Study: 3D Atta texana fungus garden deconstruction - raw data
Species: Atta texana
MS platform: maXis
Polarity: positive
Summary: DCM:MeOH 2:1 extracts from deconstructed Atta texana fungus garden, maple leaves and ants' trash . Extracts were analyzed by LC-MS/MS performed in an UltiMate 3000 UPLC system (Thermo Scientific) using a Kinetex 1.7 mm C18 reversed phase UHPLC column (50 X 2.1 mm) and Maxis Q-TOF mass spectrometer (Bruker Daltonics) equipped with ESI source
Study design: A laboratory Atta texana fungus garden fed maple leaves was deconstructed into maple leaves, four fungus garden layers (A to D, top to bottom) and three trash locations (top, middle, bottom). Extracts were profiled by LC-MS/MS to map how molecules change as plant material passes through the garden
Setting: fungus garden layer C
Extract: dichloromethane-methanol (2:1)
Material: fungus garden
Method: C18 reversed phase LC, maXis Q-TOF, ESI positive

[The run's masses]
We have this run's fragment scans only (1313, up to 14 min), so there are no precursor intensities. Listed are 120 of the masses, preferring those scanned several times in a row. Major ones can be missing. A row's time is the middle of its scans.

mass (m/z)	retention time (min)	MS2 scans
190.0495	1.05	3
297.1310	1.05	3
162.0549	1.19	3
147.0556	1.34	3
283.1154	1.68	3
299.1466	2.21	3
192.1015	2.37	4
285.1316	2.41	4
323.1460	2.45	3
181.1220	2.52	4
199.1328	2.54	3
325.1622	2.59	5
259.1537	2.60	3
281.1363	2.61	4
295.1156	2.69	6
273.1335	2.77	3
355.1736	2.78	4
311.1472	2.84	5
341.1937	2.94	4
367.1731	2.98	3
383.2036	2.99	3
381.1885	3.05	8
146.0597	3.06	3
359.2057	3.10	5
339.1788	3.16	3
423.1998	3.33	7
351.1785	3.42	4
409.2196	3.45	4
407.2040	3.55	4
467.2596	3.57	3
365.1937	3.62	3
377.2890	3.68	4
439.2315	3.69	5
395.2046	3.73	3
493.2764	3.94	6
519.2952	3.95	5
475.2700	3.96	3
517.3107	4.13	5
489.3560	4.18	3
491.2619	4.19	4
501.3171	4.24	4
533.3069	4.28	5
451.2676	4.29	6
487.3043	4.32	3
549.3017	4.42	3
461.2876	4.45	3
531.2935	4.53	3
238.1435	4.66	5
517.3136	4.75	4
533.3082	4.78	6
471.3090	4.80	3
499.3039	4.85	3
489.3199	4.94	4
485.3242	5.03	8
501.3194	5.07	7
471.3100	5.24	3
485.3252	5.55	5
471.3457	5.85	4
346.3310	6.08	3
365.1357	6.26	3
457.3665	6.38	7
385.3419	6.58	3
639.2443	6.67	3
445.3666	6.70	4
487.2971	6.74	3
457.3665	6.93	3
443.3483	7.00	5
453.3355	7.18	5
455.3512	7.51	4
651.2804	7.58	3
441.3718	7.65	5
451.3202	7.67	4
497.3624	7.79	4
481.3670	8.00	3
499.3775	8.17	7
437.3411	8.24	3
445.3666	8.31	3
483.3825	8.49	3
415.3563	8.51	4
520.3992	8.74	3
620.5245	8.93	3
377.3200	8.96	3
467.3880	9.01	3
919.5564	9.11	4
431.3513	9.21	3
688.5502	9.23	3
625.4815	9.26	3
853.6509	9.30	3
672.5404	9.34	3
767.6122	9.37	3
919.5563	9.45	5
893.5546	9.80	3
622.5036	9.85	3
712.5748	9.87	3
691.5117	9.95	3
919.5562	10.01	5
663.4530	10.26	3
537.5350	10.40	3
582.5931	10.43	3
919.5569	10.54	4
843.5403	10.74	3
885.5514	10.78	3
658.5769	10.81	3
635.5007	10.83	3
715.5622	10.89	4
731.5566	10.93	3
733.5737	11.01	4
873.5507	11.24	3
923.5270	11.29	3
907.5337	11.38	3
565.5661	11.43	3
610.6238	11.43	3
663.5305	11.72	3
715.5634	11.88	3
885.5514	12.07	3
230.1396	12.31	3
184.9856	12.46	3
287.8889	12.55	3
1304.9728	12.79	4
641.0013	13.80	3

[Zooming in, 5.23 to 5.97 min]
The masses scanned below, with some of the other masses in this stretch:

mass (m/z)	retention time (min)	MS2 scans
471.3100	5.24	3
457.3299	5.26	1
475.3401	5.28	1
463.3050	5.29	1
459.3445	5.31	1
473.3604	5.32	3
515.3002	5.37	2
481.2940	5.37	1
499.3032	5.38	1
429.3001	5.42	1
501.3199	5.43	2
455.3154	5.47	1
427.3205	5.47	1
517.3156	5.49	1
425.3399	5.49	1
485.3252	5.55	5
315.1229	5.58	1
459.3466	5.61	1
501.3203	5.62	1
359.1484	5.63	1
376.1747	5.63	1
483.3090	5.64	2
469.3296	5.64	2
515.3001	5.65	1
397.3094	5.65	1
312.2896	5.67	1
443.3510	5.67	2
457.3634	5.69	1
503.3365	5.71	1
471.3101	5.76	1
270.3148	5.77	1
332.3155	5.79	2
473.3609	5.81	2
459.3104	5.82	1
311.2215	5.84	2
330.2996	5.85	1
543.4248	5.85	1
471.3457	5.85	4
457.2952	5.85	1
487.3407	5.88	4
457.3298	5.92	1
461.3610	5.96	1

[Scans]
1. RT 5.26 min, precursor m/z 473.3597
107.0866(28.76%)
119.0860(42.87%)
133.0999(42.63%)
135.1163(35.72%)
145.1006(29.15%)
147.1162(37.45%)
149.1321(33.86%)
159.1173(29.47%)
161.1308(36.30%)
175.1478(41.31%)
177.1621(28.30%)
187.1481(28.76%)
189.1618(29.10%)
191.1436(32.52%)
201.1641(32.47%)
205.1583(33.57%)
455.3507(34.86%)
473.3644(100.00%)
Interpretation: Ion formula probably C30H49O4+.
Annotated peaks:
473.3644 = C30H49O4+ (precursor)
455.3507 = C30H47O3+ loss of H2O
205.1583 = C14H21O+
201.1641 = C15H21+
191.1436 = C13H19O+
187.1481 = C14H19+
175.1478 = C13H19+
159.1173 = C12H15+
149.1321 = C11H17+
135.1163 = C10H15+
119.0860 = C9H11+

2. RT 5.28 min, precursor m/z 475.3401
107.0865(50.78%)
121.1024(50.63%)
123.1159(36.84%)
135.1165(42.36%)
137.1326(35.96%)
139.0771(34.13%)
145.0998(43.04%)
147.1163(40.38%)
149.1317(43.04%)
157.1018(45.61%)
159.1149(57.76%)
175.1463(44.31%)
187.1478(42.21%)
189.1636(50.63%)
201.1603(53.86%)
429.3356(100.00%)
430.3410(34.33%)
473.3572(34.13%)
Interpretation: Composition C29H47O5+; not identified further.

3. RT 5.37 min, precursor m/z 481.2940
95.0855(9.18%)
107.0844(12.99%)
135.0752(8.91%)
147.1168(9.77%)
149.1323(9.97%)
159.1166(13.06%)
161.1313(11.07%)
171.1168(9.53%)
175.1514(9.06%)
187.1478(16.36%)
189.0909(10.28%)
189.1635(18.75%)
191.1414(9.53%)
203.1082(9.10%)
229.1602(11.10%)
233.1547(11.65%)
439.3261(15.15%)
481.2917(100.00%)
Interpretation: Ion formula probably C28H42NaO5+. Another ion of the same compound would help confirm this.
Annotated peaks:
481.2917 = C28H42NaO5+ (precursor)
191.1414 = C11H20NaO+
189.1635 = C14H21+
189.0909 = C12H13O2+
187.1478 = C14H19+
171.1168 = C13H15+
159.1166 = C12H15+
149.1323 = C11H17+
107.0844 = C8H11+
95.0855 = C7H11+

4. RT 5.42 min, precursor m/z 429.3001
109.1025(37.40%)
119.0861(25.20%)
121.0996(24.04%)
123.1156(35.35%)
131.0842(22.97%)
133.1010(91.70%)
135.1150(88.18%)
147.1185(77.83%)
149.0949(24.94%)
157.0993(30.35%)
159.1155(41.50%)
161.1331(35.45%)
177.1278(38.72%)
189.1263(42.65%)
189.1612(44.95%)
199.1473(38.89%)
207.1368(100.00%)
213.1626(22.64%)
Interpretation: Ion formula probably C27H41O4+. This scan alone may not settle the call.

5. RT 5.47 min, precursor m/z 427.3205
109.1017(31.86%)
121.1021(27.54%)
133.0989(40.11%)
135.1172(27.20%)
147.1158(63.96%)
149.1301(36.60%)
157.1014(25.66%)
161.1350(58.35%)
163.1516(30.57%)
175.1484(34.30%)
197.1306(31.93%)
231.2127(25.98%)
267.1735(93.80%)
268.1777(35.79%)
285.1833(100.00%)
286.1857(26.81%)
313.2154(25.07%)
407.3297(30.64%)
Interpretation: Ion formula probably C28H43O3+.

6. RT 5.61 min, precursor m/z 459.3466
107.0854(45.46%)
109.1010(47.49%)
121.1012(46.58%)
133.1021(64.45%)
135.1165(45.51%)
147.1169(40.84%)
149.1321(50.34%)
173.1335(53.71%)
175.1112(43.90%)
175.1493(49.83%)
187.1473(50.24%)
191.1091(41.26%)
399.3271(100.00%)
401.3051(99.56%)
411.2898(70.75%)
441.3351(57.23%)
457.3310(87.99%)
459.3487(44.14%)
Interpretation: Composition C29H47O4+; not identified further.
Annotated peaks:
459.3487 = C29H47O4+ (precursor)
441.3351 = C29H45O3+ loss of H2O
411.2898 = C27H39O3+
401.3051 = C26H41O3+ loss of C3H6O
399.3271 = C27H43O2+ loss of C2H4O2
187.1473 = C14H19+
175.1112 = C12H15O+
149.1321 = C11H17+
135.1165 = C10H15+
109.1010 = C8H13+
107.0854 = C8H11+

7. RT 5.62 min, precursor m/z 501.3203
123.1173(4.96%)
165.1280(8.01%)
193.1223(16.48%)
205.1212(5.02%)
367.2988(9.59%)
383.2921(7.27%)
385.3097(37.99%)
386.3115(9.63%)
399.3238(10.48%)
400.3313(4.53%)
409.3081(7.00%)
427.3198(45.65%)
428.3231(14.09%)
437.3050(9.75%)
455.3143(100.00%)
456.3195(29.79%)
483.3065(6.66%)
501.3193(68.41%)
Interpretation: C30H45O6+; most likely C30H44O6 as [M+H]+. No structure assigned.
Annotated peaks:
501.3193 = C30H45O6+ (precursor)
455.3143 = C29H43O4+ loss of CH2O2
437.3050 = C29H41O3+ loss of CH2O2 + H2O
427.3198 = C28H43O3+ loss of C2H2O3
409.3081 = C28H41O2+ loss of C2H4O4
399.3238 = C27H43O2+
385.3097 = C26H41O2+
383.2921 = C26H39O2+
367.2988 = C26H39O+
205.1212 = C13H17O2+
193.1223 = C12H17O2+
165.1280 = C11H17O+
123.1173 = C9H15+

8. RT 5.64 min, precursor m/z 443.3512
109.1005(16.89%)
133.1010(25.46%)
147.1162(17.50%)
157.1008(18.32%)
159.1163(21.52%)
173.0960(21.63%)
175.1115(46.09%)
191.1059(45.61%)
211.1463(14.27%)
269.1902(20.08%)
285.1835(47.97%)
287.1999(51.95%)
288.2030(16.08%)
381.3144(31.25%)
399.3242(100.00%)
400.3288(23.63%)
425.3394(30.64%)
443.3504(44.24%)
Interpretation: Composition C29H47O3+; not identified further. Class: Steroids and steroid derivatives.
Annotated peaks:
443.3504 = C29H47O3+ (precursor)
425.3394 = C29H45O2+ loss of H2O
399.3242 = C27H43O2+ loss of C2H4O
381.3144 = C27H41O+ loss of C2H6O2
287.1999 = C19H27O2+
285.1835 = C19H25O2+
269.1902 = C19H25O+
191.1059 = C12H15O2+
175.1115 = C12H15O+
173.0960 = C12H13O+
159.1163 = C12H15+
157.1008 = C12H13+
109.1005 = C8H13+

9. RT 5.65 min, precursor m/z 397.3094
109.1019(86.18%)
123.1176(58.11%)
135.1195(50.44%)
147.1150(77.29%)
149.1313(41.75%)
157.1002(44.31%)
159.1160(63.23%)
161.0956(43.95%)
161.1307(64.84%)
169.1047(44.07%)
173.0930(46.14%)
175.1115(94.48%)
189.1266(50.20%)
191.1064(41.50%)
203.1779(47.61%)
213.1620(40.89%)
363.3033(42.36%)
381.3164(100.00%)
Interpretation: Composition C27H41O2+; not identified further.

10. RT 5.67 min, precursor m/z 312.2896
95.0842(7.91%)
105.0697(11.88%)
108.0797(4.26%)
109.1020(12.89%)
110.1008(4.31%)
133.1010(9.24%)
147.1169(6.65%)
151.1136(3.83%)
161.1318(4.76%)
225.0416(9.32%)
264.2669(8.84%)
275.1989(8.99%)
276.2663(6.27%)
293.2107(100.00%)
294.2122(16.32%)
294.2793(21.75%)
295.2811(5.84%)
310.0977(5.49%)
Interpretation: Composition C19H38NO2+; not identified further. Much of the strong signal is not assigned to this ion.

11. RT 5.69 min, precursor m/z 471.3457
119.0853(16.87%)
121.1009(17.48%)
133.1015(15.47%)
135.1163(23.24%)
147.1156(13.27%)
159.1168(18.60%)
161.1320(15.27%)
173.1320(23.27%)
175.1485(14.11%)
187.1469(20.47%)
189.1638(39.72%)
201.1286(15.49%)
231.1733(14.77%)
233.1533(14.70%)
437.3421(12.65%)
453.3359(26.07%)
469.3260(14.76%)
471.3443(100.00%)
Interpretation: Composition C30H47O4+; not identified further.
Annotated peaks:
471.3443 = C30H47O4+ (precursor)
453.3359 = C30H45O3+ loss of H2O
233.1533 = C15H21O2+
231.1733 = C16H23O+
189.1638 = C14H21+
175.1485 = C13H19+
161.1320 = C12H17+
159.1168 = C12H15+
135.1163 = C10H15+
119.0853 = C9H11+

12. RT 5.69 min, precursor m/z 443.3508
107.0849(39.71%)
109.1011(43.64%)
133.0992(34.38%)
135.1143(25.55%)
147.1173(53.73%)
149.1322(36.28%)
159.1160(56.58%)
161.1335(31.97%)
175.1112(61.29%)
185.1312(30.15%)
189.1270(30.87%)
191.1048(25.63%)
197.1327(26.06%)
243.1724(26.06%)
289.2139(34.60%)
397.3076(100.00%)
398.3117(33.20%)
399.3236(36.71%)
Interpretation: Composition C29H47O3+; not identified further.

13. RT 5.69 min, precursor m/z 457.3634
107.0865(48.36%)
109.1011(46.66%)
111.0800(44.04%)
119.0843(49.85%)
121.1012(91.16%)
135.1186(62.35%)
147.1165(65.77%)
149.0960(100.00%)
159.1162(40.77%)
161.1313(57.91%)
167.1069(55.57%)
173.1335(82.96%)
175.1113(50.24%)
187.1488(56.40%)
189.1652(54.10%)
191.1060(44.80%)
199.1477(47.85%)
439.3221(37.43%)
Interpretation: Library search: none. No formula scored well. By mass alone: 159.1162 C12H15+, 149.0960 C10H13O+, 109.1011 C8H13+.

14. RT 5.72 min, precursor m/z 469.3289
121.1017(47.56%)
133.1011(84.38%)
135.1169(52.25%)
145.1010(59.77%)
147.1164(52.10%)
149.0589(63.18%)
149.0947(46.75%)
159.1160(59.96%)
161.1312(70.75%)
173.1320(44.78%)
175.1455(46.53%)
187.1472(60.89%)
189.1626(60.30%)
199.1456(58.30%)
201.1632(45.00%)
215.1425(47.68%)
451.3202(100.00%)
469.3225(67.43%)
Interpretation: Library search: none. No formula scored well. Losses from the precursor: H2O to 451.3202. By mass alone: 159.1160 C12H15+, 135.1169 C10H15+.

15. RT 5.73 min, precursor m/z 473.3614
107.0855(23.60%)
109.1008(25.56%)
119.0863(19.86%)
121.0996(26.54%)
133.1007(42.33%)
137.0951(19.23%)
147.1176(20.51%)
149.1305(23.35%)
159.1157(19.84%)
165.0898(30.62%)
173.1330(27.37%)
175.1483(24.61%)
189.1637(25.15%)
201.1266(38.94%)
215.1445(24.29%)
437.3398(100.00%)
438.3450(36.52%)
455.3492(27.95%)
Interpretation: Composition C30H49O4+; not identified further.
Annotated peaks:
455.3492 = C30H47O3+ loss of H2O
437.3398 = C30H45O2+ loss of 2 H2O
201.1266 = C14H17O+
189.1637 = C14H21+
175.1483 = C13H19+
137.0951 = C9H13O+
119.0863 = C9H11+
109.1008 = C8H13+
107.0855 = C8H11+

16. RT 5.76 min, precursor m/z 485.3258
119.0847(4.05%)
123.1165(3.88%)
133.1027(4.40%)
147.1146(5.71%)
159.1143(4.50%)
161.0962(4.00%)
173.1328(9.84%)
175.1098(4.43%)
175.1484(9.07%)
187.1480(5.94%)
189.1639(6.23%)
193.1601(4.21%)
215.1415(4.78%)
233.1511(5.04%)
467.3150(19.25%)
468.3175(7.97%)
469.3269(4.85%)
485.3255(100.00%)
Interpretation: C30H45O5+; most likely C30H44O5 as [M+H]+. No structure assigned.
Annotated peaks:
485.3255 = C30H45O5+ (precursor)
467.3150 = C30H43O4+ loss of H2O
189.1639 = C14H21+
187.1480 = C14H19+
175.1484 = C13H19+
161.0962 = C11H13O+
123.1165 = C9H15+
119.0847 = C9H11+

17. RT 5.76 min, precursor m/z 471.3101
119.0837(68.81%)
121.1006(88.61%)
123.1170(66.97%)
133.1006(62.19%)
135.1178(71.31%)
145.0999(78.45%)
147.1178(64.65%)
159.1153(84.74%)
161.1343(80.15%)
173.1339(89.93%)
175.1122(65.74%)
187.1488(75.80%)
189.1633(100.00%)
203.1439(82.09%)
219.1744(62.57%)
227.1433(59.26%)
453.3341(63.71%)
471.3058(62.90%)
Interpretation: Composition C29H43O5+; not identified further.

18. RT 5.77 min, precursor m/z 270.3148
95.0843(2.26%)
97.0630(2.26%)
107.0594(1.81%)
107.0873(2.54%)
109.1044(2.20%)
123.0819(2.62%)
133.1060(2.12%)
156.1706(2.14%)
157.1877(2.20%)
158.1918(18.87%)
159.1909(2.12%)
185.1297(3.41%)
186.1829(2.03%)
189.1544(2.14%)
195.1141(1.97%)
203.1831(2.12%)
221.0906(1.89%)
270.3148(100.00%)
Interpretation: Ion formula probably C18H40N+.

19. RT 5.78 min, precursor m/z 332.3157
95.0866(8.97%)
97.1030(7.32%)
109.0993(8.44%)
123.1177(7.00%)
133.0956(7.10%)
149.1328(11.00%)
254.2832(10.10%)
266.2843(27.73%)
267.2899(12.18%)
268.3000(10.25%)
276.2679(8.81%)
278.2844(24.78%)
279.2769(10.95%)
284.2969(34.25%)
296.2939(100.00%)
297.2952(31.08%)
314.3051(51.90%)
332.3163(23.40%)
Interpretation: C19H42NO3+; most likely C19H41NO3 as [M+H]+. No structure assigned.
Annotated peaks:
332.3163 = C19H42NO3+ (precursor)
314.3051 = C19H40NO2+ loss of H2O
296.2939 = C19H38NO+ loss of 2 H2O
278.2844 = C19H36N+ loss of 3 H2O
268.3000 = C18H38N+ loss of CH2O2 + H2O
266.2843 = C18H36N+
254.2832 = C17H36N+ loss of C2H6O3
149.1328 = C11H17+
123.1177 = C9H15+

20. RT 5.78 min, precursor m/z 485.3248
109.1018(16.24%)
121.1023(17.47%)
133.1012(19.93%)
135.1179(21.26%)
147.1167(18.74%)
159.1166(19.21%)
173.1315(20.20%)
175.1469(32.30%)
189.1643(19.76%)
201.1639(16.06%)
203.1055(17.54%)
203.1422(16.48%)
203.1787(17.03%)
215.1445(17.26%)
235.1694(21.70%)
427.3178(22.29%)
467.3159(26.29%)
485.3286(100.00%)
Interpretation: Composition C30H45O5+; not identified further.
Annotated peaks:
485.3286 = C30H45O5+ (precursor)
467.3159 = C30H43O4+ loss of H2O
235.1694 = C15H23O2+
203.1787 = C15H23+
203.1422 = C14H19O+
203.1055 = C13H15O2+
201.1639 = C15H21+
189.1643 = C14H21+
159.1166 = C12H15+
109.1018 = C8H13+

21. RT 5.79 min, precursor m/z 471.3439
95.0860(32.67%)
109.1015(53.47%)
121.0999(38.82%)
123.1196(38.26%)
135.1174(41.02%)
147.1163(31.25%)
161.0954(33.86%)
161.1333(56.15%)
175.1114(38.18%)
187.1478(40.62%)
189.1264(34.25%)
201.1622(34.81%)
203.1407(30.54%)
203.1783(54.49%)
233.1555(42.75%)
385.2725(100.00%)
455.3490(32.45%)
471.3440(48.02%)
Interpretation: Ion formula probably C30H47O4+.
Annotated peaks:
471.3440 = C30H47O4+ (precursor)
385.2725 = C25H37O3+ loss of C5H10O
203.1783 = C15H23+
189.1264 = C13H17O+
187.1478 = C14H19+
175.1114 = C12H15O+
161.1333 = C12H17+
161.0954 = C11H13O+
135.1174 = C10H15+
109.1015 = C8H13+
95.0860 = C7H11+

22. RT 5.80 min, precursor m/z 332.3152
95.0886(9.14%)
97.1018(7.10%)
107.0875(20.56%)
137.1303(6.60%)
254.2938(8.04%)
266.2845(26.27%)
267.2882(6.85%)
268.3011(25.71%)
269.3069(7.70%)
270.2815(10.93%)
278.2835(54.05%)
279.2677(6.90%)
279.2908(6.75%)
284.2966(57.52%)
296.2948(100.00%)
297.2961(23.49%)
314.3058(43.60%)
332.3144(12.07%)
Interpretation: Ion formula probably C19H42NO3+. This scan alone may not settle the call.
Annotated peaks:
332.3144 = C19H42NO3+ (precursor)
314.3058 = C19H40NO2+ loss of H2O
296.2948 = C19H38NO+ loss of 2 H2O
279.2677 = C19H35O+ loss of 2 H2O + NH3
278.2835 = C19H36N+ loss of 3 H2O
266.2845 = C18H36N+
97.1018 = C7H13+

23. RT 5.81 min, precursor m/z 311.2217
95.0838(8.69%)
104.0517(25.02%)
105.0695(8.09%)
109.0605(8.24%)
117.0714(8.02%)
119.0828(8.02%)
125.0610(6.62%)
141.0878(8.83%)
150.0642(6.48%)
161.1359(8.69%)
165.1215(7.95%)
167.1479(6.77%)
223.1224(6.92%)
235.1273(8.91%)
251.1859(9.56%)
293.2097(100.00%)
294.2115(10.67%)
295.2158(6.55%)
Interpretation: Composition C18H31O4+; not identified further.
Annotated peaks:
293.2097 = C18H29O3+ loss of H2O
105.0695 = C8H9+

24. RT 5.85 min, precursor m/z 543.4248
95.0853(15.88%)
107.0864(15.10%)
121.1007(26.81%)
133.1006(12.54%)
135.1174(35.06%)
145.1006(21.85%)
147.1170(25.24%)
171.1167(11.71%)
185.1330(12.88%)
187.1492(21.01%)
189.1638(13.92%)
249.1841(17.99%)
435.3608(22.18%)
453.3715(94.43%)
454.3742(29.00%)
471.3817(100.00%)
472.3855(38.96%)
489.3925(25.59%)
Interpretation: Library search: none. No formula scored well. Losses from the precursor: 3 H2O to 489.3925. By mass alone: 171.1167 C13H15+, 135.1174 C10H15+, 95.0853 C7H11+.

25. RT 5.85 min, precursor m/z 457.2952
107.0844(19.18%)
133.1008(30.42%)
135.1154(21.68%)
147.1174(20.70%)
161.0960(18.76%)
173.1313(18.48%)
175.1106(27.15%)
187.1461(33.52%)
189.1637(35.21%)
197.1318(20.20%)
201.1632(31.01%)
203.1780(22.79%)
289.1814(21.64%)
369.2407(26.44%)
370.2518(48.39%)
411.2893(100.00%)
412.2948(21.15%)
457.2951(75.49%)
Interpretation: C28H41O5+; most likely C28H40O5 as [M+H]+. No structure assigned. This scan alone may not settle the call.
Annotated peaks:
457.2951 = C28H41O5+ (precursor)
411.2893 = C27H39O3+ loss of CH2O2
370.2518 = C24H34O3+•
369.2407 = C24H33O3+ loss of C4H8O2
201.1632 = C15H21+
197.1318 = C15H17+
189.1637 = C14H21+
175.1106 = C12H15O+
161.0960 = C11H13O+

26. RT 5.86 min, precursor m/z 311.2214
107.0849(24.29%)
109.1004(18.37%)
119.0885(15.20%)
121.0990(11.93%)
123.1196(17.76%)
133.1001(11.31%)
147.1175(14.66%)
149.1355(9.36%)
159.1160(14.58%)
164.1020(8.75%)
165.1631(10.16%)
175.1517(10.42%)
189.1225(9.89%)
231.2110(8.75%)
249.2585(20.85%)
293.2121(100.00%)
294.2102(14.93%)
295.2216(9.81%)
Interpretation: C18H31O4+; most likely C18H30O4 as [M+H]+. No structure assigned.
Annotated peaks:
293.2121 = C18H29O3+ loss of H2O
231.2110 = C17H27+ loss of CH4O4
165.1631 = C12H21+
159.1160 = C12H15+
109.1004 = C8H13+
107.0849 = C8H11+

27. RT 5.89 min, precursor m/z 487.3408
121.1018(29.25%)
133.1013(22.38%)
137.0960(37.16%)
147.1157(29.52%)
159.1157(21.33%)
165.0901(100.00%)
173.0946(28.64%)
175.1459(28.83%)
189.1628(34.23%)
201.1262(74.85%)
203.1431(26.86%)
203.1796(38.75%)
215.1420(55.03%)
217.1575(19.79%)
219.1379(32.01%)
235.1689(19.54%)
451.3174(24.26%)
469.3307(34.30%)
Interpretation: C30H47O5+; most likely C30H46O5 as [M+H]+. No structure assigned. Class: Prenol lipids.
Annotated peaks:
469.3307 = C30H45O4+ loss of H2O
235.1689 = C15H23O2+
219.1379 = C14H19O2+
217.1575 = C15H21O+
215.1420 = C15H19O+
203.1796 = C15H23+
203.1431 = C14H19O+
201.1262 = C14H17O+
189.1628 = C14H21+
165.0901 = C10H13O2+
159.1157 = C12H15+
137.0960 = C9H13O+

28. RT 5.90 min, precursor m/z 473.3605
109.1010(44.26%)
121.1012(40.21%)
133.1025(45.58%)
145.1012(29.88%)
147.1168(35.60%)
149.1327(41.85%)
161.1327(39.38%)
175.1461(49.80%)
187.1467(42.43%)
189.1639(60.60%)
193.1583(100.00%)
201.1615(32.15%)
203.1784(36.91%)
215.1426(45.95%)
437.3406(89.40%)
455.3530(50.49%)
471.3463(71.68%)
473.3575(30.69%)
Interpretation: C30H49O4+; most likely C30H48O4 as [M+H]+. No structure assigned.
Annotated peaks:
473.3575 = C30H49O4+ (precursor)
455.3530 = C30H47O3+ loss of H2O
437.3406 = C30H45O2+ loss of 2 H2O
215.1426 = C15H19O+
203.1784 = C15H23+
193.1583 = C13H21O+
189.1639 = C14H21+
161.1327 = C12H17+
149.1327 = C11H17+
109.1010 = C8H13+

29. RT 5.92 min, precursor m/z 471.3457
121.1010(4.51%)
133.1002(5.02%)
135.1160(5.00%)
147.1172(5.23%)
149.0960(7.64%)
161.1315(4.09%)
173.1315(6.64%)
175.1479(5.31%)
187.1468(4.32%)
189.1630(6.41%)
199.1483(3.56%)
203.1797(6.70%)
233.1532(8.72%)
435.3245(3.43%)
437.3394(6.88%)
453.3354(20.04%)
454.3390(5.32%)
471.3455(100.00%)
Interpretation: C30H47O4+; most likely C30H46O4 as [M+H]+. No structure assigned.
Annotated peaks:
471.3455 = C30H47O4+ (precursor)
453.3354 = C30H45O3+ loss of H2O
435.3245 = C30H43O2+ loss of 2 H2O
233.1532 = C15H21O2+
203.1797 = C15H23+
199.1483 = C15H19+
189.1630 = C14H21+
175.1479 = C13H19+
161.1315 = C12H17+
149.0960 = C10H13O+
135.1160 = C10H15+
Ranked candidates for C30H46O4 [M+H]+:
enoxolone, CC1(C(=O)O)CCC2(C)CCC3(C)C(=CC(=O)C4C5(C)CCC(O)C(C)(C)C5CCC43C)C2C1, p=0.38
CC(=CCCC(CO)C1CCC2(C)C3=C(CCC12C)C1(C)CCC(=O)C(C)(C)C1CC3)C(=O)O, p=0.07
11-Keto-beta-boswellic acid, CC1CCC2(C)CCC3(C)C(=CC(=O)C4C5(C)CCC(O)C(C)(C(=O)O)C5CCC43C)C2C1C, p=0.05
other, p=0.50

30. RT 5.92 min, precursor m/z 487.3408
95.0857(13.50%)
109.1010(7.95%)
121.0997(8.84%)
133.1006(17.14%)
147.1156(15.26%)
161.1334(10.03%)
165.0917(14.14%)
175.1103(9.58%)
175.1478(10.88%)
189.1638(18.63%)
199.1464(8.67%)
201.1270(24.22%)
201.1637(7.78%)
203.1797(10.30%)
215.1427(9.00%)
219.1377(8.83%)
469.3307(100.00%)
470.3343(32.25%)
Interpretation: C30H47O5+; most likely C30H46O5 as [M+H]+. No structure assigned.
Annotated peaks:
469.3307 = C30H45O4+ loss of H2O
219.1377 = C14H19O2+
215.1427 = C15H19O+
203.1797 = C15H23+
201.1637 = C15H21+
201.1270 = C14H17O+
189.1638 = C14H21+
175.1478 = C13H19+
165.0917 = C10H13O2+
109.1010 = C8H13+
95.0857 = C7H11+

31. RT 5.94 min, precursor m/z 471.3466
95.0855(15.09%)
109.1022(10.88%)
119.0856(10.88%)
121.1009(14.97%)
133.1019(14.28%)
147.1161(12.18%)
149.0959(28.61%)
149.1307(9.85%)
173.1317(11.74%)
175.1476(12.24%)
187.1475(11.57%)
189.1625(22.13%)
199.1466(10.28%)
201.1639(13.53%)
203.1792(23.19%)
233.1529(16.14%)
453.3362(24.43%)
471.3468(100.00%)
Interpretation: C30H47O4+; most likely C30H46O4 as [M+H]+. No structure assigned.
Annotated peaks:
471.3468 = C30H47O4+ (precursor)
453.3362 = C30H45O3+ loss of H2O
233.1529 = C15H21O2+
203.1792 = C15H23+
201.1639 = C15H21+
187.1475 = C14H19+
175.1476 = C13H19+
149.0959 = C10H13O+
119.0856 = C9H11+
95.0855 = C7H11+
Ranked candidates for C30H46O4 [M+H]+:
enoxolone, CC1(C(=O)O)CCC2(C)CCC3(C)C(=CC(=O)C4C5(C)CCC(O)C(C)(C)C5CCC43C)C2C1, p=0.15
C=C(C)C1CCC2(C(=O)O)CCC3(C)C(CCC4C5(C)CCC(=O)C(C)(C)C5C(O)CC43C)C12, p=0.14
11-Keto-beta-boswellic acid, CC1CCC2(C)CCC3(C)C(=CC(=O)C4C5(C)CCC(O)C(C)(C(=O)O)C5CCC43C)C2C1C, p=0.06
other, p=0.65

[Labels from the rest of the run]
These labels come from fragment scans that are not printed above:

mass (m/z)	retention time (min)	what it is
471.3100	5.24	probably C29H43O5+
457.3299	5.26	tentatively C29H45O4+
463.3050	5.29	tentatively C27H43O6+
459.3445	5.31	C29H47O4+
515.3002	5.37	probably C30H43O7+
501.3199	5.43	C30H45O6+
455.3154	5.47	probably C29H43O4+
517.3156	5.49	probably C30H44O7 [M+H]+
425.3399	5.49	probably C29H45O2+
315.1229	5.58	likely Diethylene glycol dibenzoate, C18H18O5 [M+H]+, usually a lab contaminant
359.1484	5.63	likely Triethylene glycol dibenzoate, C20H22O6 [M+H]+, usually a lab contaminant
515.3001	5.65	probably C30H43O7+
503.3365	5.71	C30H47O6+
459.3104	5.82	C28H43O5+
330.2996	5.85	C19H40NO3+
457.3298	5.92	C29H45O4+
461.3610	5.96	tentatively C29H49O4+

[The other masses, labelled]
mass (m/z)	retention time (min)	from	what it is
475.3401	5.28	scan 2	probably C29H47O5+
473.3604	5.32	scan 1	tentatively C30H49O4+
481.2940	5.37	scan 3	tentatively C28H42NaO5+
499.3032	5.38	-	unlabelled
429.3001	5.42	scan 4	tentatively C27H41O4+
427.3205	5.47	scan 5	tentatively C28H43O3+
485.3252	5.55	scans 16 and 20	probably C30H44O5 [M+H]+
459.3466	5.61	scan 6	C29H47O4+
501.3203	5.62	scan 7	probably C30H44O6 [M+H]+
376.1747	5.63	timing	probably [M+NH4]+ of the molecule that gives 359.1484 (likely Triethylene glycol dibenzoate), usually a lab contaminant
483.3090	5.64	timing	probably [M+H-H2O]+ of the molecule that gives 501.3203 (C30H44O6)
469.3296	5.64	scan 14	unlabelled
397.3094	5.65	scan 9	probably C27H41O2+
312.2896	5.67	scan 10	probably C19H38NO2+ (the spectrum may be mixed)
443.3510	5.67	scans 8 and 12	C29H47O3+
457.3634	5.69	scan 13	unlabelled
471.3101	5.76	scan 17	probably C29H43O5+
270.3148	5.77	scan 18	tentatively C18H40N+
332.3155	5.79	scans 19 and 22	probably C19H41NO3 [M+H]+
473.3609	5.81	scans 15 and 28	probably C30H48O4 [M+H]+
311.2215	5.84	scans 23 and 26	probably C18H30O4 [M+H]+
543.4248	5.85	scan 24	unlabelled
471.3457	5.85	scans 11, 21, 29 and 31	probably C30H46O4 [M+H]+
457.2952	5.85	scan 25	probably C28H40O5 [M+H]+
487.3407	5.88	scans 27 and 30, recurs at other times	probably C30H46O5 [M+H]+ (perhaps background, or a peak's tail)

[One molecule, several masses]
- At 5.62 min, 2 masses probably come from one molecule, C30H44O6: 501.3203 [M+H]+ and 483.3090 [M+H-H2O]+.
- At 5.63 min, 2 masses probably come from one molecule, likely Triethylene glycol dibenzoate (C20H22O6), usually a lab contaminant: 359.1484 [M+H]+ and 376.1747 [M+NH4]+.